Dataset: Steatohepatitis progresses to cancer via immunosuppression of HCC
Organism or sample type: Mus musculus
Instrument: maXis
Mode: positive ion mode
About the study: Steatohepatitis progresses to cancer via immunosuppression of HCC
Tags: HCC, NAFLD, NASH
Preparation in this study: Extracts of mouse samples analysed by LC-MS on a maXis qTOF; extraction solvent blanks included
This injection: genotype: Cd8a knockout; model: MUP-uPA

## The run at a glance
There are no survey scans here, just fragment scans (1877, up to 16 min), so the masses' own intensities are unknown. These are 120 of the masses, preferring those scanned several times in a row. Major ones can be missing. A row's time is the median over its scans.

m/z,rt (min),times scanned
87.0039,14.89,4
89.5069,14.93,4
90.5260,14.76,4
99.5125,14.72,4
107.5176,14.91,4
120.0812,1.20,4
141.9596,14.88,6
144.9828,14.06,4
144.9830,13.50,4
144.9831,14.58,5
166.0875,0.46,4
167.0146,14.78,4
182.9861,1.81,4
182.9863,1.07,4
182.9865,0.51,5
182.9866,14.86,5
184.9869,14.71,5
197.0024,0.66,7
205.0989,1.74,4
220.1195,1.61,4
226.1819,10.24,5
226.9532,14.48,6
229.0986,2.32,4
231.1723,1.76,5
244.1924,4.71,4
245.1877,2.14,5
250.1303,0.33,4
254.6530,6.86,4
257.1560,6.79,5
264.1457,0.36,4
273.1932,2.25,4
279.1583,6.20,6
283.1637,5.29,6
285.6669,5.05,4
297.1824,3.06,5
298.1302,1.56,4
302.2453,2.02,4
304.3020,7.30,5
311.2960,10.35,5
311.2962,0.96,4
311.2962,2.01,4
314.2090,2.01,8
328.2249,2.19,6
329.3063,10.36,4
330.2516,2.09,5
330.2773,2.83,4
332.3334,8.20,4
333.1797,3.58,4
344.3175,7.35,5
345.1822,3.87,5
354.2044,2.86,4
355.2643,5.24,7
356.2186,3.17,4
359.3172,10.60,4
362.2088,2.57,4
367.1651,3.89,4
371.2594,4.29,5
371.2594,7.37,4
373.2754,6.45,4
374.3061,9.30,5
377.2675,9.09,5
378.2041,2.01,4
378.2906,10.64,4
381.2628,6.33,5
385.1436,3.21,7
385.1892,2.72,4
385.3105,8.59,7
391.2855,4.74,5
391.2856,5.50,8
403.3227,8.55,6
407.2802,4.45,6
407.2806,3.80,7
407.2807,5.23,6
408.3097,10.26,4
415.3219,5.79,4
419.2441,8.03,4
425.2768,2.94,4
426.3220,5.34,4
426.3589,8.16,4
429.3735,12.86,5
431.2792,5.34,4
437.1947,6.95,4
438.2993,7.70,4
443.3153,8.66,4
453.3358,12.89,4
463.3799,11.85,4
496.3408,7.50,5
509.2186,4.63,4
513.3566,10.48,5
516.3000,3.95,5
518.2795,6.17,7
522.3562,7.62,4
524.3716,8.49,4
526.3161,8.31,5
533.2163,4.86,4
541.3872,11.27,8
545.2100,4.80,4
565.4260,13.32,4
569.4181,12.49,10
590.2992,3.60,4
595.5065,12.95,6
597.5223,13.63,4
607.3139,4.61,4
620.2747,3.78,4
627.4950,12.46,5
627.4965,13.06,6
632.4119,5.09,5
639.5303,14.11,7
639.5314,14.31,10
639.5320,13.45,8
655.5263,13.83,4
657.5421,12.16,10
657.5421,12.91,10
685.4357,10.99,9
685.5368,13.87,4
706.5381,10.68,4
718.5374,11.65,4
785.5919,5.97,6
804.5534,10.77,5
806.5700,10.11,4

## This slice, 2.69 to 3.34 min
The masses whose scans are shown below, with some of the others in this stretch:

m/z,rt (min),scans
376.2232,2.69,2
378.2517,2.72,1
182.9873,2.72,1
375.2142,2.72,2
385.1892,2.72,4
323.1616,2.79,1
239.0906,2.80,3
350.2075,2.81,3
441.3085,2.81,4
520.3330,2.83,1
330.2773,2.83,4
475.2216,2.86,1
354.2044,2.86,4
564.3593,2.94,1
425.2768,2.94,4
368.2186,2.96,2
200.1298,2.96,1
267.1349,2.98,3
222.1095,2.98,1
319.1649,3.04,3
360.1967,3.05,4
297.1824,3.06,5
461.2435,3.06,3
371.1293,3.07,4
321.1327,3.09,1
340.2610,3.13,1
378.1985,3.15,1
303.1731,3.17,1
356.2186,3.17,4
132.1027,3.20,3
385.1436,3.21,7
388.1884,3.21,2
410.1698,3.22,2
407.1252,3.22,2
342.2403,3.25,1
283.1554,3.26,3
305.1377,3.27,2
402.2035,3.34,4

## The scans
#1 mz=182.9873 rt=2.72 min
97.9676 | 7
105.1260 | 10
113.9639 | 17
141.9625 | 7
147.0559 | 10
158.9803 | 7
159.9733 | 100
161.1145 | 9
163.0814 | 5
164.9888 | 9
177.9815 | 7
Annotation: Reads as inorganic or metal-containing ion.

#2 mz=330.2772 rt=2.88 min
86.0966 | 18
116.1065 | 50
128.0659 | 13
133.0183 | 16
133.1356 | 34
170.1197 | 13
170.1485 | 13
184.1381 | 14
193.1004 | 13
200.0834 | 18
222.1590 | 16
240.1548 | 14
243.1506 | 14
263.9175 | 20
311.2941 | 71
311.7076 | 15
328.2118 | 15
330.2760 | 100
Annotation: By mass alone: 86.0966 C5H12N+. Commonly read as 86.0966 (leucine or isoleucine immonium), though other structures fit.

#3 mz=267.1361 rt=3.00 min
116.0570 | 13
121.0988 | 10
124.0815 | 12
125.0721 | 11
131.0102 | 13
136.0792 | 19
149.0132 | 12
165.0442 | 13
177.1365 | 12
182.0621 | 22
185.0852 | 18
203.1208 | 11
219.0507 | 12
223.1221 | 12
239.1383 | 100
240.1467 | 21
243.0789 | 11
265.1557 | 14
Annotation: Neutral losses: CH2O2 + H2O to 203.1208. By mass alone: 125.0721 C6H9N2O+.

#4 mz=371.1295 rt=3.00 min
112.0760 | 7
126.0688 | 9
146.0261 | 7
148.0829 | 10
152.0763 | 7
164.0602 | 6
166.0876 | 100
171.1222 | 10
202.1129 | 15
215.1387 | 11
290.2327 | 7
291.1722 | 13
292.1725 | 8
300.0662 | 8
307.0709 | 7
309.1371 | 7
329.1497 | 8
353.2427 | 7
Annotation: Neutral losses: SO3 to 291.1722.

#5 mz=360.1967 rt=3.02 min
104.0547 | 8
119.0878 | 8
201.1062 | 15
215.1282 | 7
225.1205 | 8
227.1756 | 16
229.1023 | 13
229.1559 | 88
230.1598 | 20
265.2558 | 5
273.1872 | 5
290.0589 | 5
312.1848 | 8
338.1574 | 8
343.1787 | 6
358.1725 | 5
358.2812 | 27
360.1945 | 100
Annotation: Best ion formula, uncertain: C16H30N3O4S+.
Possible structures for C16H29N3O4S [M+H]+ (probability): Met-Pro-Ile, CCC(C)C(NC(=O)C1CCCN1C(=O)C(N)CCSC)C(=O)O (35%); Met-Pro-Leu, CSCCC(N)C(=O)N1CCCC1C(=O)NC(CC(C)C)C(=O)O (5%); none of these (60%)
Peaks: 360.1945 = precursor; 273.1872 = C15H29O2S+ (loss of CHN3O2); 229.1559 = C11H21N2O3+; 227.1756 = C12H23N2O2+; 215.1282 = C11H19O4+; 201.1062 = C9H17N2OS+; 119.0878 = C6H15S+

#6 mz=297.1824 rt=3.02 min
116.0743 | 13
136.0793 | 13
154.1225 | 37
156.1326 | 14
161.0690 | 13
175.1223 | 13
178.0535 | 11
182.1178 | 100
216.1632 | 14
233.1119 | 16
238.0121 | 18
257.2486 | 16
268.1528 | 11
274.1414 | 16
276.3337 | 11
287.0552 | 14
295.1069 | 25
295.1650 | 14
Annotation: Best ion formula, uncertain: C15H25N2O4+. This scan alone may not settle the call.

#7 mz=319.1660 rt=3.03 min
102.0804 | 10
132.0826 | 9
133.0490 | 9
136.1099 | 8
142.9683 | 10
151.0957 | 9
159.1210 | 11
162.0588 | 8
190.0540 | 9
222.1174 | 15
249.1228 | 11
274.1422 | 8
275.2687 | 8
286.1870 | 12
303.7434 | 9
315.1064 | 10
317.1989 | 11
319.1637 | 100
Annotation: Best ion formula, uncertain: C17H23N2O4+. This scan alone may not settle the call.

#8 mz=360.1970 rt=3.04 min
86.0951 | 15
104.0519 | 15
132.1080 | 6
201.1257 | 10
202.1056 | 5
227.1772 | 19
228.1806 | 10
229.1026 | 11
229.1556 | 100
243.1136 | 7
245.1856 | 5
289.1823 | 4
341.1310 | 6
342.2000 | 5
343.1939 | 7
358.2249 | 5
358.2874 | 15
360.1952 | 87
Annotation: Best ion formula, uncertain: C16H30N3O4S+. This scan alone may not settle the call.
Possible structures for C16H29N3O4S [M+H]+ (probability): Met-Pro-Ile, CCC(C)C(NC(=O)C1CCCN1C(=O)C(N)CCSC)C(=O)O (24%); Met-Pro-Leu, CSCCC(N)C(=O)N1CCCC1C(=O)NC(CC(C)C)C(=O)O (5%); none of these (71%)
Peaks: 360.1952 = precursor; 289.1823 = C15H29O3S+ (loss of CHN3O); 245.1856 = C12H25N2O3+; 243.1136 = C11H19N2O2S+; 229.1556 = C11H21N2O3+; 227.1772 = C12H23N2O2+; 202.1056 = C9H16NO4+; 201.1257 = C14H17O+; 104.0519 = C4H10NS+; 86.0951 = C5H12N+

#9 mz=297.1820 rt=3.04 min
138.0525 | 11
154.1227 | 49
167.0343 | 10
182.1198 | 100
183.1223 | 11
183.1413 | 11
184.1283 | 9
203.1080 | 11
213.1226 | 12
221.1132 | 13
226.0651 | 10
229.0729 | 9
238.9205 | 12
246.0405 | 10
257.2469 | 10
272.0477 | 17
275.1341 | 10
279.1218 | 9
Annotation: Best ion formula, uncertain: C15H25N2O4+. This scan alone may not settle the call. Some main peaks are unassigned, so the spectrum may be mixed.

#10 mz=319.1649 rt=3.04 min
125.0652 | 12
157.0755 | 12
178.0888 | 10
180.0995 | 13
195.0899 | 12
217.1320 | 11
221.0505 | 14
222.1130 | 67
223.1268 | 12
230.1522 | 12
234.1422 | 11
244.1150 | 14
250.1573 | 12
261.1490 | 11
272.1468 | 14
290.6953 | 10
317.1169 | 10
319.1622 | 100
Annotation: Best ion formula, uncertain: C17H23N2O4+. This scan alone may not settle the call.

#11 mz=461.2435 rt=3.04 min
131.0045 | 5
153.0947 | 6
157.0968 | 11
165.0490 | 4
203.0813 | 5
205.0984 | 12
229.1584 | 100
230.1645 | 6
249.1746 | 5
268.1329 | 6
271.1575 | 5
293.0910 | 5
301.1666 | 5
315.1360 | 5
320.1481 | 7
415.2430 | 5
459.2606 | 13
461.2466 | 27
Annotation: Likely formula C20H36N4O6S ([M+H]+, ion C20H37N4O6S+). Likely class: Carboxylic acids and derivatives. This scan alone may not settle the call.
Peaks: 461.2466 = precursor; 320.1481 = C17H22NO5+; 293.0910 = C9H17N4O5S+; 271.1575 = C12H23N4OS+; 249.1746 = C10H25N4OS+; 229.1584 = C16H21O+; 203.0813 = C11H11N2O2+; 157.0968 = C7H13N2O2+

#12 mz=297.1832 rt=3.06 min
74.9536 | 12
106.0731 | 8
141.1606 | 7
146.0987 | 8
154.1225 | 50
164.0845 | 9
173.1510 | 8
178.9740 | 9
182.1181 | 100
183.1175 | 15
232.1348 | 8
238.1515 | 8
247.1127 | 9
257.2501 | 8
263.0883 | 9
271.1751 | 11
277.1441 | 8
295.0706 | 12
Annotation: Likely formula C15H24N2O4 ([M+H]+, ion C15H25N2O4+). This scan alone may not settle the call.
Peaks: 232.1348 = C14H18NO2+; 183.1175 = C14H15+; 182.1181 = C10H16NO2+; 154.1225 = C9H16NO+

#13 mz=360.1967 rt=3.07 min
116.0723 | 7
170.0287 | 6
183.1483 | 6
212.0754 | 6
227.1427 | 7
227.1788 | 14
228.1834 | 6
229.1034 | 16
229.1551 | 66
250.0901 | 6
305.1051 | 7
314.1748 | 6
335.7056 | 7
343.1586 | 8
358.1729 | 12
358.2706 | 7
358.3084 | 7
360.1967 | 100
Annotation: Best ion formula, uncertain: C16H30N3O4S+.
Possible structures for C16H29N3O4S [M+H]+ (probability): Met-Pro-Ile, CCC(C)C(NC(=O)C1CCCN1C(=O)C(N)CCSC)C(=O)O (38%); Met-Pro-Leu, CSCCC(N)C(=O)N1CCCC1C(=O)NC(CC(C)C)C(=O)O (4%); CSCCC(N)C(=O)N1CCC(C(=O)NC(C(=O)O)C(C)C)CC1 (4%); none of these (54%)
Peaks: 360.1967 = precursor; 250.0901 = C13H16NO2S+; 229.1551 = C11H21N2O3+; 229.1034 = C15H17S+; 212.0754 = C10H14NO2S+; 183.1483 = C10H19N2O+; 170.0287 = C7H8NO2S+

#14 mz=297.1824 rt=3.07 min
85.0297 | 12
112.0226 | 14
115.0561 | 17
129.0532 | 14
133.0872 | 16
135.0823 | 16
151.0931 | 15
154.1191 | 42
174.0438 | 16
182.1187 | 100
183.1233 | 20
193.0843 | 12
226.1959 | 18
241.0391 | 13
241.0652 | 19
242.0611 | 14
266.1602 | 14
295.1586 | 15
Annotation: Best ion formula, uncertain: C15H25N2O4+. This scan alone may not settle the call. Some main peaks are unassigned, so the spectrum may be mixed.

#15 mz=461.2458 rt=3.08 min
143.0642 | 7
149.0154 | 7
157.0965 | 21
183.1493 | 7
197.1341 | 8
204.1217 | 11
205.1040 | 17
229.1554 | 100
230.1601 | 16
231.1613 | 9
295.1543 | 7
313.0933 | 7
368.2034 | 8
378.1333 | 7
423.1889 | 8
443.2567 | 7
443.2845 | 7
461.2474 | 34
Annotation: Likely formula C20H36N4O6S ([M+H]+, ion C20H37N4O6S+). Likely class: Carboxylic acids and derivatives. This scan alone may not settle the call.
Possible structures for C20H36N4O6S [M+H]+ (probability): CCC(C)C(NC(=O)C1CCCN1C(=O)C(CCSC)NC(=O)C(N)C(C)O)C(=O)O (in silico) (10%); CSCCC(NC(=O)C(N)C(C)O)C(=O)N1CCCC1C(=O)NC(CC(C)C)C(=O)O (in silico) (5%); none of these (85%)
Peaks: 461.2474 = precursor; 229.1554 = C11H21N2O3+; 205.1040 = C13H17S+; 204.1217 = C9H18NO4+; 183.1493 = C10H19N2O+; 157.0965 = C7H13N2O2+; 149.0154 = C7H5N2S+; 143.0642 = C6H11N2S+

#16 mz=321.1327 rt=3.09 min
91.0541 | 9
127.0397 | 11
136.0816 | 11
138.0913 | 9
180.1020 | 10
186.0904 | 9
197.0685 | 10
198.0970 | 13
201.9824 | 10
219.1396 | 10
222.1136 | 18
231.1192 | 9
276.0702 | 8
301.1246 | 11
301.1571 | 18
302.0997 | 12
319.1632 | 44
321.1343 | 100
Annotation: Neutral losses: HF to 301.1246.

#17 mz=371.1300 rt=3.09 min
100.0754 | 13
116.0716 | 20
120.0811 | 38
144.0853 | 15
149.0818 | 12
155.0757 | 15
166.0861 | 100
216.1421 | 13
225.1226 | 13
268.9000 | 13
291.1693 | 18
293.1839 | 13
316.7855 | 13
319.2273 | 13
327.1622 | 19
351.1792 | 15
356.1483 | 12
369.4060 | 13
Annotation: By mass alone: 120.0811 C8H10N+, 116.0716 C5H10NO2+. Commonly read as 120.0811 (phenylalanine immonium), though other structures fit.

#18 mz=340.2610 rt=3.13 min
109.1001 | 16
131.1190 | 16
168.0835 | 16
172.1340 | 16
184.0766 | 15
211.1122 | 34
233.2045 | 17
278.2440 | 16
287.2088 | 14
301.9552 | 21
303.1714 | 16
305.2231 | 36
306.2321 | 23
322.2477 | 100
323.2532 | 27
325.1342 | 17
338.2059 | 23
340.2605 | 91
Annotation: Best ion formula, uncertain: C18H34N3O3+. This ion alone may not settle the call.

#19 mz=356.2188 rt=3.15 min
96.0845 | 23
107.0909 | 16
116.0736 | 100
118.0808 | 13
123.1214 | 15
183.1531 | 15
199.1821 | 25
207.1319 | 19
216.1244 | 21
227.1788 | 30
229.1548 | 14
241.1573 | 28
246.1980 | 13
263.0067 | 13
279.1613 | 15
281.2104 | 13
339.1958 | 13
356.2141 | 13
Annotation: Best ion formula, uncertain: C17H30N3O5+. This scan alone may not settle the call.

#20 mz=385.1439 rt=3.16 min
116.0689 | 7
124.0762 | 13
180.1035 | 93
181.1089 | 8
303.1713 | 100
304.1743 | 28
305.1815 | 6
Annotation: Best ion formula, uncertain: C17H25N2O6S+. This scan alone may not settle the call.
Peaks: 303.1713 = C17H23N2O3+ (loss of H2O3S); 124.0762 = C7H10NO+; 116.0689 = C5H10NO2+

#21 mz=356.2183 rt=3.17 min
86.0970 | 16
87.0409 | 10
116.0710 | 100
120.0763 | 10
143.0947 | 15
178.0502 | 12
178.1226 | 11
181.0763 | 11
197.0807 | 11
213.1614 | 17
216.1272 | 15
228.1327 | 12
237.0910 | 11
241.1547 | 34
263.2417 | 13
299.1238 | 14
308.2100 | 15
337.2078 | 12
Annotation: Best ion formula, uncertain: C17H30N3O5+. This scan alone may not settle the call.
Peaks: 241.1547 = C12H21N2O3+; 228.1327 = C10H18N3O3+; 197.0807 = C10H13O4+; 181.0763 = C12H9N2+; 178.1226 = C11H16NO+; 178.0502 = C9H8NO3+; 120.0763 = C3H10N3O2+; 116.0710 = C5H10NO2+; 86.0970 = C5H12N+

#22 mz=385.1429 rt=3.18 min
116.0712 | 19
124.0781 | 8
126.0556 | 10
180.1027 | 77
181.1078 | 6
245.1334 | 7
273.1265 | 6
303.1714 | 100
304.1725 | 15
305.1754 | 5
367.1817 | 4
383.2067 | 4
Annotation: Best ion formula, uncertain: C17H25N2O6S+. This scan alone may not settle the call.
Peaks: 303.1714 = C17H23N2O3+ (loss of H2O3S); 273.1265 = C12H21N2O3S+; 180.1027 = C10H14NO2+; 126.0556 = C6H8NO2+; 116.0712 = C5H10NO2+

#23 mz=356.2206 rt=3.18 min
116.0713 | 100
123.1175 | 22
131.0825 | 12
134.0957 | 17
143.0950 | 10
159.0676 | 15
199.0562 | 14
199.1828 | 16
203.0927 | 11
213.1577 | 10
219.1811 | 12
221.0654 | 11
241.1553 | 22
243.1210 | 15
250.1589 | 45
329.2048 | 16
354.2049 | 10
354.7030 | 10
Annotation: Best ion formula, uncertain: C17H30N3O5+. This scan alone may not settle the call.
Peaks: 329.2048 = C16H29N2O5+ (loss of HCN); 241.1553 = C12H21N2O3+; 213.1577 = C11H21N2O2+; 203.0927 = C9H15O5+; 134.0957 = C9H12N+; 131.0825 = C5H11N2O2+; 123.1175 = C9H15+; 116.0713 = C5H10NO2+

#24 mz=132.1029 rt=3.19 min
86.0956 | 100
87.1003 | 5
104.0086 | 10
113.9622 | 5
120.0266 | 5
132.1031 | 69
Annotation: Likely formula C6H13NO2 ([M+H]+, ion C6H14NO2+). Likely class: Carboxylic acids and derivatives. This scan alone may not settle the call.
Possible structures for C6H13NO2 [M+H]+ (probability): Leucine, CC(C)CC(N)C(=O)O (24%); none of these (76%)
Peaks: 132.1031 = precursor; 86.0956 = C5H12N+ (loss of CH2O2)

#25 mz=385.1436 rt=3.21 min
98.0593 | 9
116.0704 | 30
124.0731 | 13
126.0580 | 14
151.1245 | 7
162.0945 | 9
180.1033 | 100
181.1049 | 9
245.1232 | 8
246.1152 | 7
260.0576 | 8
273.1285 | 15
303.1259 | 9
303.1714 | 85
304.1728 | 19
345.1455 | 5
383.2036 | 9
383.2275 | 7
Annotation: Best ion formula, uncertain: C17H25N2O6S+. This scan alone may not settle the call.
Peaks: 303.1714 = C17H23N2O3+ (loss of H2O3S); 303.1259 = C14H23O5S+ (loss of C3H2N2O); 273.1285 = C12H21N2O3S+; 260.0576 = C10H14NO5S+; 246.1152 = C11H20NO3S+; 162.0945 = C7H16NOS+; 151.1245 = C9H15N2+; 116.0704 = C5H10NO2+; 98.0593 = C5H8NO+

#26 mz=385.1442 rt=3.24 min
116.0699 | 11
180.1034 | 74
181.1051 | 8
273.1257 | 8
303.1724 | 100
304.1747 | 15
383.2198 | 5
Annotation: Best ion formula, uncertain: C17H25N2O6S+. This scan alone may not settle the call.
Peaks: 303.1724 = C17H23N2O3+ (loss of H2O3S); 116.0699 = C5H10NO2+

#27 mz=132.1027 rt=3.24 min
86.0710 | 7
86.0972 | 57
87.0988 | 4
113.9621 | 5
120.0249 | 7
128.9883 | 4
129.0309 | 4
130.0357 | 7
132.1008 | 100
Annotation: [M+H]+ of C6H13NO2; a weak lead is Leucine, CC(C)CC(N)C(=O)O or something close to it. Likely class: Carboxylic acids and derivatives. This scan alone may not settle the call.
Peaks: 132.1008 = precursor; 86.0972 = C5H12N+ (loss of CH2O2)

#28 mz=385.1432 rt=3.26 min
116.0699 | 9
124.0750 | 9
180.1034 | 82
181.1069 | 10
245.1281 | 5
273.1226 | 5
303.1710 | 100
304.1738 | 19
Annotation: Best ion formula, uncertain: C17H25N2O6S+. This scan alone may not settle the call.
Peaks: 303.1710 = C17H23N2O3+ (loss of H2O3S); 273.1226 = C15H17N2O3+; 245.1281 = C14H17N2O2+; 124.0750 = C7H10NO+; 116.0699 = C5H10NO2+

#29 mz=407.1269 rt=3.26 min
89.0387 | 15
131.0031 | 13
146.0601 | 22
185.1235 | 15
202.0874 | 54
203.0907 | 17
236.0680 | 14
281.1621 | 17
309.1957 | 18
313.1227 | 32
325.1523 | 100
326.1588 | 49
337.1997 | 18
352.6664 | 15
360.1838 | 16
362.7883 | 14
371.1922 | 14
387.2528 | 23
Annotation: By mass alone: 89.0387 C7H5+. Tentative formulas, best first: C19H23N2O6S+ 0.09.

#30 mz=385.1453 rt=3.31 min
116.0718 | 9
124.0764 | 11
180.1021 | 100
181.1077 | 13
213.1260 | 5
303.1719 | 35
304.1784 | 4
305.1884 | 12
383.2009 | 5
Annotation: Best ion formula, uncertain: C17H25N2O6S+. This scan alone may not settle the call.
Peaks: 305.1884 = C17H25N2O3+ (loss of SO3); 303.1719 = C17H23N2O3+ (loss of H2O3S); 213.1260 = C15H17O+; 180.1021 = C10H14NO2+; 124.0764 = C7H10NO+; 116.0718 = C5H10NO2+

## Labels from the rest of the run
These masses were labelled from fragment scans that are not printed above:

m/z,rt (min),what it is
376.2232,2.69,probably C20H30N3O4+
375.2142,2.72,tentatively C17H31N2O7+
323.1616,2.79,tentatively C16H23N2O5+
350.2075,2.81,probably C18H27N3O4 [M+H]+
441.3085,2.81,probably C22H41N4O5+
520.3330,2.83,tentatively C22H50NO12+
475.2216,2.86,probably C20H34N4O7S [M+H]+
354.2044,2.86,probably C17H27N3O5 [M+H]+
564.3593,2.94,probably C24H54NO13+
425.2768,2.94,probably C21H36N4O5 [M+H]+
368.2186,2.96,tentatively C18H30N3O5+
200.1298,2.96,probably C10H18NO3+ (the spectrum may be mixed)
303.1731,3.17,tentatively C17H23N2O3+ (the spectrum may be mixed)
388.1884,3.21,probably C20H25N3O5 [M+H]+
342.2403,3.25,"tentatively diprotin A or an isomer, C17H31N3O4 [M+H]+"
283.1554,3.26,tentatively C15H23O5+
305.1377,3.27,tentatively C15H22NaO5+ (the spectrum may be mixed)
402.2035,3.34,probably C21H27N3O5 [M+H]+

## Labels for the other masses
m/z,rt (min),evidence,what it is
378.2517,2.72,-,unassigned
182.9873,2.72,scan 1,probably an inorganic or metal-containing ion
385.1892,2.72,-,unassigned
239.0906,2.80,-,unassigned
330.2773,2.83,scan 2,unassigned
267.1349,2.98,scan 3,unassigned
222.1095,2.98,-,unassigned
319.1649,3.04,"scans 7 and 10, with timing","tentatively C17H23N2O4+, though it may just be [M+Na]+ of the molecule that gives 297.1824 (C15H24N2O4)"
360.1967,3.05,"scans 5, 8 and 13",tentatively C16H30N3O4S+
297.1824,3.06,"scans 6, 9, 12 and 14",probably C15H24N2O4 [M+H]+
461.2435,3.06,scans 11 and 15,probably C20H36N4O6S [M+H]+
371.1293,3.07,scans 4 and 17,unassigned
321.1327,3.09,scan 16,unassigned
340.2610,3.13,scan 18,tentatively C18H34N3O3+
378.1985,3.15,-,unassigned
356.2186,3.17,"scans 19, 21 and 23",tentatively C17H30N3O5+
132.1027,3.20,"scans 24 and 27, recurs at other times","tentatively Leucine or an isomer, C6H13NO2 [M+H]+ (perhaps background, or a peak's tail)"
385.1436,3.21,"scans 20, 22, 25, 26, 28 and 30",tentatively C17H25N2O6S+
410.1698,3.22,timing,probably [M+Na]+ of the molecule that gives 388.1884 (C20H25N3O5)
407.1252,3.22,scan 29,unassigned

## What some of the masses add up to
- At 3.21 min, 2 masses probably come from one molecule, C20H25N3O5: 388.1884 [M+H]+ and 410.1698 [M+Na]+.